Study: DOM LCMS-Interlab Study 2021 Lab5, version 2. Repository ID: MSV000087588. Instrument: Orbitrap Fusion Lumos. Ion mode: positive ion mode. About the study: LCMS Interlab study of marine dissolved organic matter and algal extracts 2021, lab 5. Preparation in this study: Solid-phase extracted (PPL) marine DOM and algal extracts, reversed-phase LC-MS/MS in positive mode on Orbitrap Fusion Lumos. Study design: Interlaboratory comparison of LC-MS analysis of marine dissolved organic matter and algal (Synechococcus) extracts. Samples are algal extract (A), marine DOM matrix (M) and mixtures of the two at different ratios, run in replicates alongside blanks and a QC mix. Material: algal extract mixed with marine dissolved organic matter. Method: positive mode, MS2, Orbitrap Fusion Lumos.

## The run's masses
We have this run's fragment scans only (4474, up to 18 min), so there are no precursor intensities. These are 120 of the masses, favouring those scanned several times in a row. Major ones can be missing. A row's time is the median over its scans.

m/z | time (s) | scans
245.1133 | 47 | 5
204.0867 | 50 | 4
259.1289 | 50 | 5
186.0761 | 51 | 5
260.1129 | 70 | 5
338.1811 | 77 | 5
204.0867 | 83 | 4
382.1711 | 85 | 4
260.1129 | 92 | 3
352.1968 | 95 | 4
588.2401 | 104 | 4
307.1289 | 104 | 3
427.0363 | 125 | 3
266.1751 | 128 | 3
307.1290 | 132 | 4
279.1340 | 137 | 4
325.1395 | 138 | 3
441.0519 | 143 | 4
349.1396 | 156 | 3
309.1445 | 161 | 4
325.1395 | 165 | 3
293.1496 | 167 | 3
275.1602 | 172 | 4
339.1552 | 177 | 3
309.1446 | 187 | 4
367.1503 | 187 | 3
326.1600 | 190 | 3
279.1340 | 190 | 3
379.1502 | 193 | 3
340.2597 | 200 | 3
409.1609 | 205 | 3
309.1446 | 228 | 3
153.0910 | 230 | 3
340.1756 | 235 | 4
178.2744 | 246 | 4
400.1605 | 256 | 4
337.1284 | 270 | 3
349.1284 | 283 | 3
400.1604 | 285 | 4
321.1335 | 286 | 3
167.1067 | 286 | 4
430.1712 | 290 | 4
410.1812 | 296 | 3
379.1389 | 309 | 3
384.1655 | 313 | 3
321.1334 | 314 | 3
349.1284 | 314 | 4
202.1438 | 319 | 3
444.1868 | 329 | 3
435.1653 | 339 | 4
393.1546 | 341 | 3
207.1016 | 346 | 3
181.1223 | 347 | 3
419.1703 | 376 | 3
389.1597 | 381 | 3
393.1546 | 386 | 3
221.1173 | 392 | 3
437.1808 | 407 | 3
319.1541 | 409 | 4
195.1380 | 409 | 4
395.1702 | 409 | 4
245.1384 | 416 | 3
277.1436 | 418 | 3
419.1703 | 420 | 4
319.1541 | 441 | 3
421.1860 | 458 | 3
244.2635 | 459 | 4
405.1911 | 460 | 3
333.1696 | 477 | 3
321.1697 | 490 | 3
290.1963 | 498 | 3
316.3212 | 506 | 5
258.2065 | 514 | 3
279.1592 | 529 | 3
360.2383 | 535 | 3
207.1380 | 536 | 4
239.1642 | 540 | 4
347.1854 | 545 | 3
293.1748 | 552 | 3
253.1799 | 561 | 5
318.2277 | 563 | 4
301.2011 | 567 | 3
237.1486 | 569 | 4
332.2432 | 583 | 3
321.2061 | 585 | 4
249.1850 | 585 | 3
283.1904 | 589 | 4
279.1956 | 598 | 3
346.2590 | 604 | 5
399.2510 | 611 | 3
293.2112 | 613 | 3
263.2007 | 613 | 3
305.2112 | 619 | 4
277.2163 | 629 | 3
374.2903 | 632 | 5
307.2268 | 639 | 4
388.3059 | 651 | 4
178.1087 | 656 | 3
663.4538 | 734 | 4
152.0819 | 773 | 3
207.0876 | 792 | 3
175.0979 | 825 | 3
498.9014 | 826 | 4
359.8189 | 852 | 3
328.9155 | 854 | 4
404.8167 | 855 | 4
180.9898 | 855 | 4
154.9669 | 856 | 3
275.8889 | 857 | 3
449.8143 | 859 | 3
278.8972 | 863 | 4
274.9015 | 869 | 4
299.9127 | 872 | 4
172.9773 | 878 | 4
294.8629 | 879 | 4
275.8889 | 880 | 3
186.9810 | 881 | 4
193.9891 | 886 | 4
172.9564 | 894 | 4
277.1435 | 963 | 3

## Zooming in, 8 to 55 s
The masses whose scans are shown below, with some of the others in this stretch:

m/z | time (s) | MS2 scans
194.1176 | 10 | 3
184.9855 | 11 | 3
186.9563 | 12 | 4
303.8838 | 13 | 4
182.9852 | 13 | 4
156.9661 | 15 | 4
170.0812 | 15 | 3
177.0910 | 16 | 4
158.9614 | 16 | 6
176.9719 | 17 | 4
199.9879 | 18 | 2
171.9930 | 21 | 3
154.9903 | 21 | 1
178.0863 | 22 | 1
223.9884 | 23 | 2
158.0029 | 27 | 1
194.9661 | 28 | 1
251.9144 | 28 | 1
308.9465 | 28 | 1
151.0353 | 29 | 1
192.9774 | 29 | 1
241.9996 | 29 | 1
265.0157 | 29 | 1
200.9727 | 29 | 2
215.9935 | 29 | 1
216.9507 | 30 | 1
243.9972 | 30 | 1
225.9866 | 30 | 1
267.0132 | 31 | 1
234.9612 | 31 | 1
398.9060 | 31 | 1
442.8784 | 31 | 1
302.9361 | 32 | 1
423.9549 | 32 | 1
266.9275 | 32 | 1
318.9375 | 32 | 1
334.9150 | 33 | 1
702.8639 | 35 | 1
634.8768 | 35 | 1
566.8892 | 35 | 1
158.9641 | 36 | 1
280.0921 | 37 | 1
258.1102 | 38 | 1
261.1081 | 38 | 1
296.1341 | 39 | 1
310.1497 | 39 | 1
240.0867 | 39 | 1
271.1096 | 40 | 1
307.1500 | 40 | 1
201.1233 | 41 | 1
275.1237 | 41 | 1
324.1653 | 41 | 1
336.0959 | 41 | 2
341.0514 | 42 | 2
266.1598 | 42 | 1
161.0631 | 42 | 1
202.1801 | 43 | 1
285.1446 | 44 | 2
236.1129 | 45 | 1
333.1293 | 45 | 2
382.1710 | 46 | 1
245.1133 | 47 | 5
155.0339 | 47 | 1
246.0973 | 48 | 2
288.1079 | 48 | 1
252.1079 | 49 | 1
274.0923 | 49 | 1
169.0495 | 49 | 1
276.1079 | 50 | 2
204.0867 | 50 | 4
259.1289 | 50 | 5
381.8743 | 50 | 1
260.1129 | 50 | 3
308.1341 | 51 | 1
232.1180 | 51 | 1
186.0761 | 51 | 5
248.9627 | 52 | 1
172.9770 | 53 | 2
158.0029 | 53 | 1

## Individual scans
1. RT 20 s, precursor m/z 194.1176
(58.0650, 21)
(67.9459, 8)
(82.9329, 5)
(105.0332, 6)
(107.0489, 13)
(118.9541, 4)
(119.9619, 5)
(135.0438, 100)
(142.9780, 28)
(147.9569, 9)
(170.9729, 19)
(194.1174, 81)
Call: C11H16NO2+; most likely C11H15NO2 as [M+H]+. No structure assigned. This scan alone may not settle the call. (p = 0.87).
Fragment ions:
  58.0650 C3H8N+ (loss of C8H8O2)
  105.0332 C7H5O+ (loss of C4H11NO)
  107.0489 C7H7O+ (loss of C4H9NO)
  135.0438 C8H7O2+ (loss of C3H9N)
  194.1174 precursor

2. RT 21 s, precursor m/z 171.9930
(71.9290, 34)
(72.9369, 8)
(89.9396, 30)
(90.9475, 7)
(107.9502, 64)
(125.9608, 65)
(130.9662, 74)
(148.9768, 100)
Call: Reads as inorganic or metal-containing ion. (p = 0.80)

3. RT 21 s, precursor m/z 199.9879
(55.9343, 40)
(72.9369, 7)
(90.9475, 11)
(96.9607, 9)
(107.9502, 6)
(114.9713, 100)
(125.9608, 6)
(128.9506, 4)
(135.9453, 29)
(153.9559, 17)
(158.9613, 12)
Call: Reads as inorganic or metal-containing ion. (p = 0.80)

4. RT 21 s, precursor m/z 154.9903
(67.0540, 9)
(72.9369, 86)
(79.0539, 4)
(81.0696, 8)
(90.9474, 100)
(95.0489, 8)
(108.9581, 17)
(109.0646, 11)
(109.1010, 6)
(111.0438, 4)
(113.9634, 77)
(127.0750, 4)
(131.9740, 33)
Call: Probably not a sample metabolite as such: iron adduct ion, FeC4H7N2O+. (p = 0.97)

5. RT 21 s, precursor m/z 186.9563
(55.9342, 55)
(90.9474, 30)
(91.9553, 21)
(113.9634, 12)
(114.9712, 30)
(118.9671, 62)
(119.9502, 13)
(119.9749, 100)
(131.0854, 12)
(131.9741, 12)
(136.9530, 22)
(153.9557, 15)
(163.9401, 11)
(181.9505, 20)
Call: Reads as inorganic or metal-containing ion. (p = 0.80)

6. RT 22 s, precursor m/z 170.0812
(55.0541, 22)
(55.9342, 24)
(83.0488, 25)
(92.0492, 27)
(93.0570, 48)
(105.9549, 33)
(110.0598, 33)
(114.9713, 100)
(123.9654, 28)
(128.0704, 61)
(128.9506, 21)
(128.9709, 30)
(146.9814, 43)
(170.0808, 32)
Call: Ion formula probably C8H12NO3+.

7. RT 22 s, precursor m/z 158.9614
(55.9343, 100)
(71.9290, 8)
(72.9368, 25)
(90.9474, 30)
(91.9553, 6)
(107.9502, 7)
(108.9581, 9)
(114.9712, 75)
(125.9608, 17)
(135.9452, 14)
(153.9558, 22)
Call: Reads as salt cluster ion. (p = 0.80)

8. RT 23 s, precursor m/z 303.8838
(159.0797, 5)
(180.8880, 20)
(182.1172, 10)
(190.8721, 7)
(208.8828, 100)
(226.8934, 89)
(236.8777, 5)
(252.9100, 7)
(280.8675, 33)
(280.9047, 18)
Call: Reads as inorganic or metal-containing ion. (p = 0.80)

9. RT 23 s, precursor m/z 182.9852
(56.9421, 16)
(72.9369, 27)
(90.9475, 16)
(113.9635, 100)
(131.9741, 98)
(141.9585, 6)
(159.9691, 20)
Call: Reads as inorganic or metal-containing ion. This scan alone may not settle the call. (p = 0.78)

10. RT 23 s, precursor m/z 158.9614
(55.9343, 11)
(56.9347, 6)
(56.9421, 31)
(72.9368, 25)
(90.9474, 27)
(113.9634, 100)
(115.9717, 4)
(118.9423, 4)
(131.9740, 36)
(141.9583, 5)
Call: Reads as salt cluster ion. (p = 0.80)

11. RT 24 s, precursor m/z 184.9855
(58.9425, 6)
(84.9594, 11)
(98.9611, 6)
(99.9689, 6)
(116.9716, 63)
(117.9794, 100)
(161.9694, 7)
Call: Reads as inorganic or metal-containing ion. (p = 0.80)

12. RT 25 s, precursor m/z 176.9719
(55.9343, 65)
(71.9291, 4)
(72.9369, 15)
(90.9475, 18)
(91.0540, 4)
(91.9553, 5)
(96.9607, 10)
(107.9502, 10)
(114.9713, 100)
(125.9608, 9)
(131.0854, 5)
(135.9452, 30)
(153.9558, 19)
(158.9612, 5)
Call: Reads as inorganic or metal-containing ion. (p = 0.80)

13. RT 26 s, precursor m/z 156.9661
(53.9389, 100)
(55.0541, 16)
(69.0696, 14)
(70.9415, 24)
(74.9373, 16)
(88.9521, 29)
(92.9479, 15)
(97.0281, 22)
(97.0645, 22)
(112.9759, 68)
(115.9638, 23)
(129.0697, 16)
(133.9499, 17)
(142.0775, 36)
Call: Neutral losses: CO2 to 112.9759.

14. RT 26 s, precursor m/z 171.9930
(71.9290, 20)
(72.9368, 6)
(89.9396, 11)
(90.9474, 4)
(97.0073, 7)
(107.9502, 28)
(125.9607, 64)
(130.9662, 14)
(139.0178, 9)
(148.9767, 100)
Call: Probably not a sample metabolite as such: iron adduct ion, FeC4H8N2O2+. (p = 0.90)

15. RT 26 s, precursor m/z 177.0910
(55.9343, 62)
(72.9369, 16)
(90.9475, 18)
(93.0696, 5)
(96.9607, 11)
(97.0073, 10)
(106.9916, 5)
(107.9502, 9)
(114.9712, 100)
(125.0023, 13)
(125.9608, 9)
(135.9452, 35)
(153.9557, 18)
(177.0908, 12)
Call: Ion formula C11H13O2+; adduct and structure open. Another ion of the same compound would help confirm this. Some main peaks are unassigned, so the spectrum may be mixed.

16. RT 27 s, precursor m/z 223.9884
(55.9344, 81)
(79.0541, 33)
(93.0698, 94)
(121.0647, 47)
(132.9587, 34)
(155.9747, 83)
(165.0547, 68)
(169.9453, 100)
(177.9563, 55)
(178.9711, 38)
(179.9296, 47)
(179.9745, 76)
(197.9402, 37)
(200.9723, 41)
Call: Reads as inorganic or metal-containing ion. (p = 0.80)

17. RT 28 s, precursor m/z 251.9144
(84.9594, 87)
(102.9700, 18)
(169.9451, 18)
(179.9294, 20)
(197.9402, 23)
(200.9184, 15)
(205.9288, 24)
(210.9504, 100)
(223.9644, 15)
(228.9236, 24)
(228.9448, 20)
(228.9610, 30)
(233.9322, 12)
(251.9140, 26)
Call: Reads as inorganic or metal-containing ion. (p = 0.80)

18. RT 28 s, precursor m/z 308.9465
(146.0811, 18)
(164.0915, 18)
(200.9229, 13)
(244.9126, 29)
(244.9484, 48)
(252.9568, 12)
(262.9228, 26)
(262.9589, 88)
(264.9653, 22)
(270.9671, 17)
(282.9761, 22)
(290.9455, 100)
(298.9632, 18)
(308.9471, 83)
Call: Reads as inorganic or metal-containing ion. (p = 0.80)

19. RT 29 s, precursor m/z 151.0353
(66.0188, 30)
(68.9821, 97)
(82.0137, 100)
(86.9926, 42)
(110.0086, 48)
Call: Probably not a sample metabolite as such: magnesium adduct ion, MgC5H7N2O2+. (p = 0.84)

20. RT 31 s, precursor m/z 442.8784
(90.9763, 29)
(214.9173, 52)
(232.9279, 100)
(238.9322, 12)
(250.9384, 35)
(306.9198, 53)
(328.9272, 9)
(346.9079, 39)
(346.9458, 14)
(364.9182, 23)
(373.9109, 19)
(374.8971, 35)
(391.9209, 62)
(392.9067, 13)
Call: Reads as inorganic or metal-containing ion. (p = 0.80)

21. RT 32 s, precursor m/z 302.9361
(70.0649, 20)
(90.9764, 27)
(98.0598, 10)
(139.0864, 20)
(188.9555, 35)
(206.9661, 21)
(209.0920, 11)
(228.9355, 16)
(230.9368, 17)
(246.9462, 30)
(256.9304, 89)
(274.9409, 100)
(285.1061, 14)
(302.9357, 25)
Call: Reads as inorganic or metal-containing ion. (p = 0.80)

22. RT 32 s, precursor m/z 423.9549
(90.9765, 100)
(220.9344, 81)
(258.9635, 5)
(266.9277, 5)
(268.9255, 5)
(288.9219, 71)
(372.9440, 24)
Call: Reads as inorganic or metal-containing ion. (p = 0.80)

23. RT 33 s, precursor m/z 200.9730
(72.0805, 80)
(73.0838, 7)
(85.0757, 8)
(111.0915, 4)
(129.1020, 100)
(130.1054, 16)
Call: Unassigned.

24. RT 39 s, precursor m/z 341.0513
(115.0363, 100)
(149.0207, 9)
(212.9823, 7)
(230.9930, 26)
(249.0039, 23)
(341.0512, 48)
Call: Likely O=S(=O)(O)CC1OC(OCC(O)CO)C(O)C(O)C1O or a close isomer (C9H18O10S, [M+Na]+). (p = 0.70). Likely class: Glycerolipids.
Fragment ions:
  115.0363 C3H8NaO3+
  249.0039 C6H10NaO7S+ (loss of C3H8O3)
  341.0512 precursor

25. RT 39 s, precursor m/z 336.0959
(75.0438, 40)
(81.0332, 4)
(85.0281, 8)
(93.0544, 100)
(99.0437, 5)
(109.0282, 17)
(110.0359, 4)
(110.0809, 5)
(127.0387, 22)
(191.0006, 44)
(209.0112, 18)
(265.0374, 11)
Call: Elutes with scan 24, and together they fit one molecule, C9H18O10S, as [M+Na]+ there and [M+NH4]+ here. Tentatively O=S(=O)(O)CC1OC(OCC(O)CO)C(O)C(O)C1O or a related isomer (C9H18O10S, [M+NH4]+). (p = 0.68). Likely class: Glycerolipids.
Fragment ions:
  75.0438 C3H7O2+
  81.0332 C5H5O+
  85.0281 C4H5O2+
  93.0544 C3H9O3+
  99.0437 C5H7O2+
  109.0282 C6H5O2+
  127.0387 C6H7O3+
  191.0006 C6H7O5S+
  209.0112 C6H9O6S+
  265.0374 C9H13O7S+

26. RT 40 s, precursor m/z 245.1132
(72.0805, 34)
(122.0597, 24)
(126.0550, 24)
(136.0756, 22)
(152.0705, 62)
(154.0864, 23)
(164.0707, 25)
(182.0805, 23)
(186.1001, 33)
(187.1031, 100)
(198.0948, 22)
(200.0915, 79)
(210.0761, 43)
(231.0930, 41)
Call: Ion formula probably C10H17N2O5+. (p = 0.72).
Fragment ions:
  72.0805 C4H10N+ (loss of C6H7NO5)
  122.0597 C7H8NO+ (loss of C3H9NO4)
  126.0550 C6H8NO2+ (loss of C4H9NO3)
  136.0756 C8H10NO+ (loss of C2H7NO4)
  152.0705 C8H10NO2+ (loss of C2H7NO3)
  154.0864 C8H12NO2+ (loss of C2H5NO3)
  164.0707 C9H10NO2+
  182.0805 C9H12NO3+ (loss of CH5NO2)
  200.0915 C9H14NO4+ (loss of CH3NO)
  210.0761 C10H12NO4+ (loss of H2O + NH3)

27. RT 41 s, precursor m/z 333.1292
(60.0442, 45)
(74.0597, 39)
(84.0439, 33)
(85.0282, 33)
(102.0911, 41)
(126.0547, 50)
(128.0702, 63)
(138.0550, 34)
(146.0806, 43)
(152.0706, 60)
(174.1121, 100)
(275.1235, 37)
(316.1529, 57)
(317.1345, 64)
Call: Ion formula probably C13H21N2O8+. (p = 0.75).
Fragment ions:
  60.0442 C2H6NO+
  74.0597 C3H8NO+
  84.0439 C4H6NO+
  85.0282 C4H5O2+
  102.0911 C5H12NO+
  126.0547 C6H8NO2+
  128.0702 C6H10NO2+
  138.0550 C7H8NO2+ (loss of C6H13NO6)
  146.0806 C6H12NO3+ (loss of C7H9NO5)
  152.0706 C8H10NO2+ (loss of C5H11NO6)
  174.1121 C8H16NO3+ (loss of C5H5NO5)
  275.1235 C11H19N2O6+ (loss of C2H2O2)

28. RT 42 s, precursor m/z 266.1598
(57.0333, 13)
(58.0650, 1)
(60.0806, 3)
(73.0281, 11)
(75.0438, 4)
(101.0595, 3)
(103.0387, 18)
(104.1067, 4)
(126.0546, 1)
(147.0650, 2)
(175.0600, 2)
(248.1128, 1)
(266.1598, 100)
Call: Ion formula probably C11H24NO6+. The call may need more than this one scan. (p = 0.69).
Fragment ions:
  57.0333 C3H5O+
  58.0650 C3H8N+
  60.0806 C3H10N+
  73.0281 C3H5O2+ (loss of C8H19NO4)
  75.0438 C3H7O2+ (loss of C8H17NO4)
  101.0595 C5H9O2+ (loss of C6H15NO4)
  103.0387 C4H7O3+ (loss of C7H17NO3)
  104.1067 C5H14NO+ (loss of C6H10O5)
  126.0546 C6H8NO2+
  147.0650 C6H11O4+ (loss of C5H13NO2)
  266.1598 precursor

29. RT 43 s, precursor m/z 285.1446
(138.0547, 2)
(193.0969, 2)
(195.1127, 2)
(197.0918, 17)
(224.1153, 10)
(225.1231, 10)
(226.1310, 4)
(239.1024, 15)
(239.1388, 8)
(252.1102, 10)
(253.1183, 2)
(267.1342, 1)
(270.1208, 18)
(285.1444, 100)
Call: Likely Palythene, CC=CNC1=C(OC)C(=NCC(=O)O)CC(O)(CO)C1 (C13H20N2O5, [M+H]+). (p = 0.75). Likely class: Carboxylic acids and derivatives.
Fragment ions:
  138.0547 C7H8NO2+ (loss of C6H13NO3)
  193.0969 C10H13N2O2+ (loss of C3H8O3)
  195.1127 C10H15N2O2+ (loss of C3H6O3)
  197.0918 C9H13N2O3+ (loss of C4H8O2)
  224.1153 C11H16N2O3+•
  225.1231 C11H17N2O3+ (loss of C2H4O2)
  226.1310 C11H18N2O3+•
  239.1024 C11H15N2O4+ (loss of C2H6O)
  239.1388 C12H19N2O3+ (loss of CH2O2)
  252.1102 C12H16N2O4+•
  253.1183 C12H17N2O4+ (loss of CH4O)
  267.1342 C13H19N2O4+ (loss of H2O)
  270.1208 C12H18N2O5+•
  285.1444 precursor
Possible structures for C13H20N2O5 [M+H]+ (probability):
  Palythene, CC=CNC1=C(OC)C(=NCC(=O)O)CC(O)(CO)C1 (0.75)
  other (0.25)

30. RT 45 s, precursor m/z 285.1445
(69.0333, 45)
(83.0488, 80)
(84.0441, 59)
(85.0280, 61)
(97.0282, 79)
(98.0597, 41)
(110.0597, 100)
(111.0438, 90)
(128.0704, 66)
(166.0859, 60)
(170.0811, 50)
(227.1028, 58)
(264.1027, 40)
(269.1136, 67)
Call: Tentatively Palythene, CC=CNC1=C(OC)C(=NCC(=O)O)CC(O)(CO)C1 (C13H20N2O5, [M+H]+). (p = 0.70). Likely class: Carboxylic acids and derivatives. This scan alone may not settle the call.
Fragment ions:
  69.0333 C4H5O+
  83.0488 C5H7O+
  84.0441 C4H6NO+
  85.0280 C4H5O2+
  97.0282 C5H5O2+ (loss of C8H16N2O3)
  98.0597 C5H8NO+ (loss of C8H13NO4)
  110.0597 C6H8NO+ (loss of C7H13NO4)
  111.0438 C6H7O2+ (loss of C7H14N2O3)
  128.0704 C6H10NO2+ (loss of C7H11NO3)
  166.0859 C9H12NO2+ (loss of C4H9NO3)
  170.0811 C8H12NO3+ (loss of C5H9NO2)
  227.1028 C10H15N2O4+ (loss of C3H6O)
  269.1136 C12H17N2O5+ (loss of CH4)
Possible structures for C13H20N2O5 [M+H]+ (probability):
  Palythene, CC=CNC1=C(OC)C(=NCC(=O)O)CC(O)(CO)C1 (0.70)
  other (0.30)

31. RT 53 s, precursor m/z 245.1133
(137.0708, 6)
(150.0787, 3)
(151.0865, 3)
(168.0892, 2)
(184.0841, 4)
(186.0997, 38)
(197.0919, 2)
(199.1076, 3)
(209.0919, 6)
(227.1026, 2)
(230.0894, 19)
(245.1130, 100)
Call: Likely Palythine, COC1=C(NCC(=O)O)CC(O)(CO)CC1=N (C10H16N2O5, [M+H]+). (p = 0.79). Likely class: Carboxylic acids and derivatives.
Fragment ions:
  137.0708 C7H9N2O+ (loss of C3H8O4)
  151.0865 C8H11N2O+ (loss of C2H6O4)
  184.0841 C8H12N2O3+•
  197.0919 C9H13N2O3+ (loss of CH4O2)
  199.1076 C9H15N2O3+ (loss of CH2O2)
  209.0919 C10H13N2O3+ (loss of 2 H2O)
  227.1026 C10H15N2O4+ (loss of H2O)
  230.0894 C9H14N2O5+•
  245.1130 precursor
Possible structures for C10H16N2O5 [M+H]+ (probability):
  Palythine, COC1=C(NCC(=O)O)CC(O)(CO)CC1=N (0.79)
  other (0.21)

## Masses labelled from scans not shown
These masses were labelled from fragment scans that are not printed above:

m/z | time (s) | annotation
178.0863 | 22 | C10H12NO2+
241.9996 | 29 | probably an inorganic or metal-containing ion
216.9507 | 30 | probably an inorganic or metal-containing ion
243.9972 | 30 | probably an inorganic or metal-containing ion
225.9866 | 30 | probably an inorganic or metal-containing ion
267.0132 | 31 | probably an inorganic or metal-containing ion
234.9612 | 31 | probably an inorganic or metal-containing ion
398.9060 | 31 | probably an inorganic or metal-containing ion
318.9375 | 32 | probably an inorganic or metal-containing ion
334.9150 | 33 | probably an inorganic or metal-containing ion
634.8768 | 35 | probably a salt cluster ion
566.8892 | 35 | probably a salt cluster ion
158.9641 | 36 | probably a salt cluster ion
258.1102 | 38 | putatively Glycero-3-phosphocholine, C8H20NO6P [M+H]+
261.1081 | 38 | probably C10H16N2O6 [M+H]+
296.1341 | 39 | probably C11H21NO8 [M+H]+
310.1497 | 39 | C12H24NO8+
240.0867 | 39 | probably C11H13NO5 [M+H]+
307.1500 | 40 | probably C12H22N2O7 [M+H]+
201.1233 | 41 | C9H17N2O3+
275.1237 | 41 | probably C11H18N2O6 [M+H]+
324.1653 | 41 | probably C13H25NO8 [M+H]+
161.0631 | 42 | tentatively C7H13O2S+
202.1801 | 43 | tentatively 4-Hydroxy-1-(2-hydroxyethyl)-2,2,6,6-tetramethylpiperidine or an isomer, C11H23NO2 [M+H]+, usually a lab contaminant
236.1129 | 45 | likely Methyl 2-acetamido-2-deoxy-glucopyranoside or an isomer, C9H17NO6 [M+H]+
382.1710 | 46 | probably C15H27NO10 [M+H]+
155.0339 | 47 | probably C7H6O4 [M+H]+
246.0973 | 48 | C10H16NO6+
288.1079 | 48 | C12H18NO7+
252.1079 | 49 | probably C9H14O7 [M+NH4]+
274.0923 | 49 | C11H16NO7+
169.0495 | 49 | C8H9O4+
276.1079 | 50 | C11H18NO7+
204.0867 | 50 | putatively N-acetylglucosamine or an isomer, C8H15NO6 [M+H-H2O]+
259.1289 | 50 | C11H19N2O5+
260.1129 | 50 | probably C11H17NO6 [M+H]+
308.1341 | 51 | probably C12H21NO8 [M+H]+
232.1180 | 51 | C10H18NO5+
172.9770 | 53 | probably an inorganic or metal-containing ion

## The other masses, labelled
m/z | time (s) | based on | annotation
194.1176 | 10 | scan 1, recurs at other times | probably C11H15NO2 [M+H]+ (perhaps background, or a peak's tail)
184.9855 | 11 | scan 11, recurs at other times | probably an inorganic or metal-containing ion (perhaps background, or a peak's tail)
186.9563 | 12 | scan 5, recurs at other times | probably an inorganic or metal-containing ion (perhaps background, or a peak's tail)
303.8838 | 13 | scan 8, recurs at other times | probably an inorganic or metal-containing ion (perhaps background, or a peak's tail)
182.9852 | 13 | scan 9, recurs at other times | probably an inorganic or metal-containing ion (perhaps background, or a peak's tail)
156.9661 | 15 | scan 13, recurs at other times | not assigned (perhaps background, or a peak's tail)
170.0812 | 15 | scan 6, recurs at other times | tentatively C8H12NO3+ (perhaps background, or a peak's tail)
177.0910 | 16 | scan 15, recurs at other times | probably C11H13O2+ (the spectrum may be mixed) (perhaps background, or a peak's tail)
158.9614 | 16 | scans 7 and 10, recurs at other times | probably a salt cluster ion (perhaps background, or a peak's tail)
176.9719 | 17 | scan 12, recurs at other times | probably an inorganic or metal-containing ion (perhaps background, or a peak's tail)
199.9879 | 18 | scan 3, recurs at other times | probably an inorganic or metal-containing ion (perhaps background, or a peak's tail)
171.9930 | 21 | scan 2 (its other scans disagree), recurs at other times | probably an inorganic or metal-containing ion (perhaps background, or a peak's tail)
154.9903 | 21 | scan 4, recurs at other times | probably an iron adduct ion (perhaps background, or a peak's tail)
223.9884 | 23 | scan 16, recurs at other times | probably an inorganic or metal-containing ion (perhaps background, or a peak's tail)
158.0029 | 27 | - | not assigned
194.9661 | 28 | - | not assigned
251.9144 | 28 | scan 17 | probably an inorganic or metal-containing ion
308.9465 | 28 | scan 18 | probably an inorganic or metal-containing ion
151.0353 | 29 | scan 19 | probably a magnesium adduct ion
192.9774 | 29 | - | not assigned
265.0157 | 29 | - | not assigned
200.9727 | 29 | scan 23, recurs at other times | not assigned (perhaps background, or a peak's tail)
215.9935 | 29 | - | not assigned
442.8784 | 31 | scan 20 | probably an inorganic or metal-containing ion
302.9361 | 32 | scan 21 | probably an inorganic or metal-containing ion
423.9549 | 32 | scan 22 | probably an inorganic or metal-containing ion
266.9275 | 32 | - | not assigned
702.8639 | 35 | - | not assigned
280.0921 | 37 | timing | probably [M+Na]+ of the molecule that gives 258.1102 (putatively Glycero-3-phosphocholine)
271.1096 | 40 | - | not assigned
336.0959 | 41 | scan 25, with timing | probably [M+NH4]+ of the molecule that gives 341.0514 (likely O=S(=O)(O)CC1OC(OCC(O)CO)C(O)C(O)C1O or an isomer)
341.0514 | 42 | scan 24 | likely O=S(=O)(O)CC1OC(OCC(O)CO)C(O)C(O)C1O or an isomer, C9H18O10S [M+Na]+
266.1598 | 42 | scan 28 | tentatively C11H24NO6+
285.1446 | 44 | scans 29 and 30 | likely Palythene, C13H20N2O5 [M+H]+
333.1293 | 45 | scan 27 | tentatively C13H21N2O8+
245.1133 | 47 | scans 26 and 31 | likely Palythine, C10H16N2O5 [M+H]+
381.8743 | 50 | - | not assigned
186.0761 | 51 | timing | probably [M+H-2H2O]+ of the molecule that gives 204.0867 (putatively N-acetylglucosamine or an isomer)
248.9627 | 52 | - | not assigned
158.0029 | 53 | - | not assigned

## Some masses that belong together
- At 38 s, 2 masses probably come from one molecule, putatively Glycero-3-phosphocholine (C8H20NO6P): 258.1102 [M+H]+ and 280.0921 [M+Na]+.
- At 42 s, 2 masses probably come from one molecule, likely O=S(=O)(O)CC1OC(OCC(O)CO)C(O)C(O)C1O or an isomer (C9H18O10S): 341.0514 [M+Na]+ and 336.0959 [M+NH4]+.
- At 50 s, 2 masses probably come from one molecule, putatively N-acetylglucosamine or an isomer (C8H15NO6): 204.0867 [M+H-H2O]+ and 186.0761 [M+H-2H2O]+.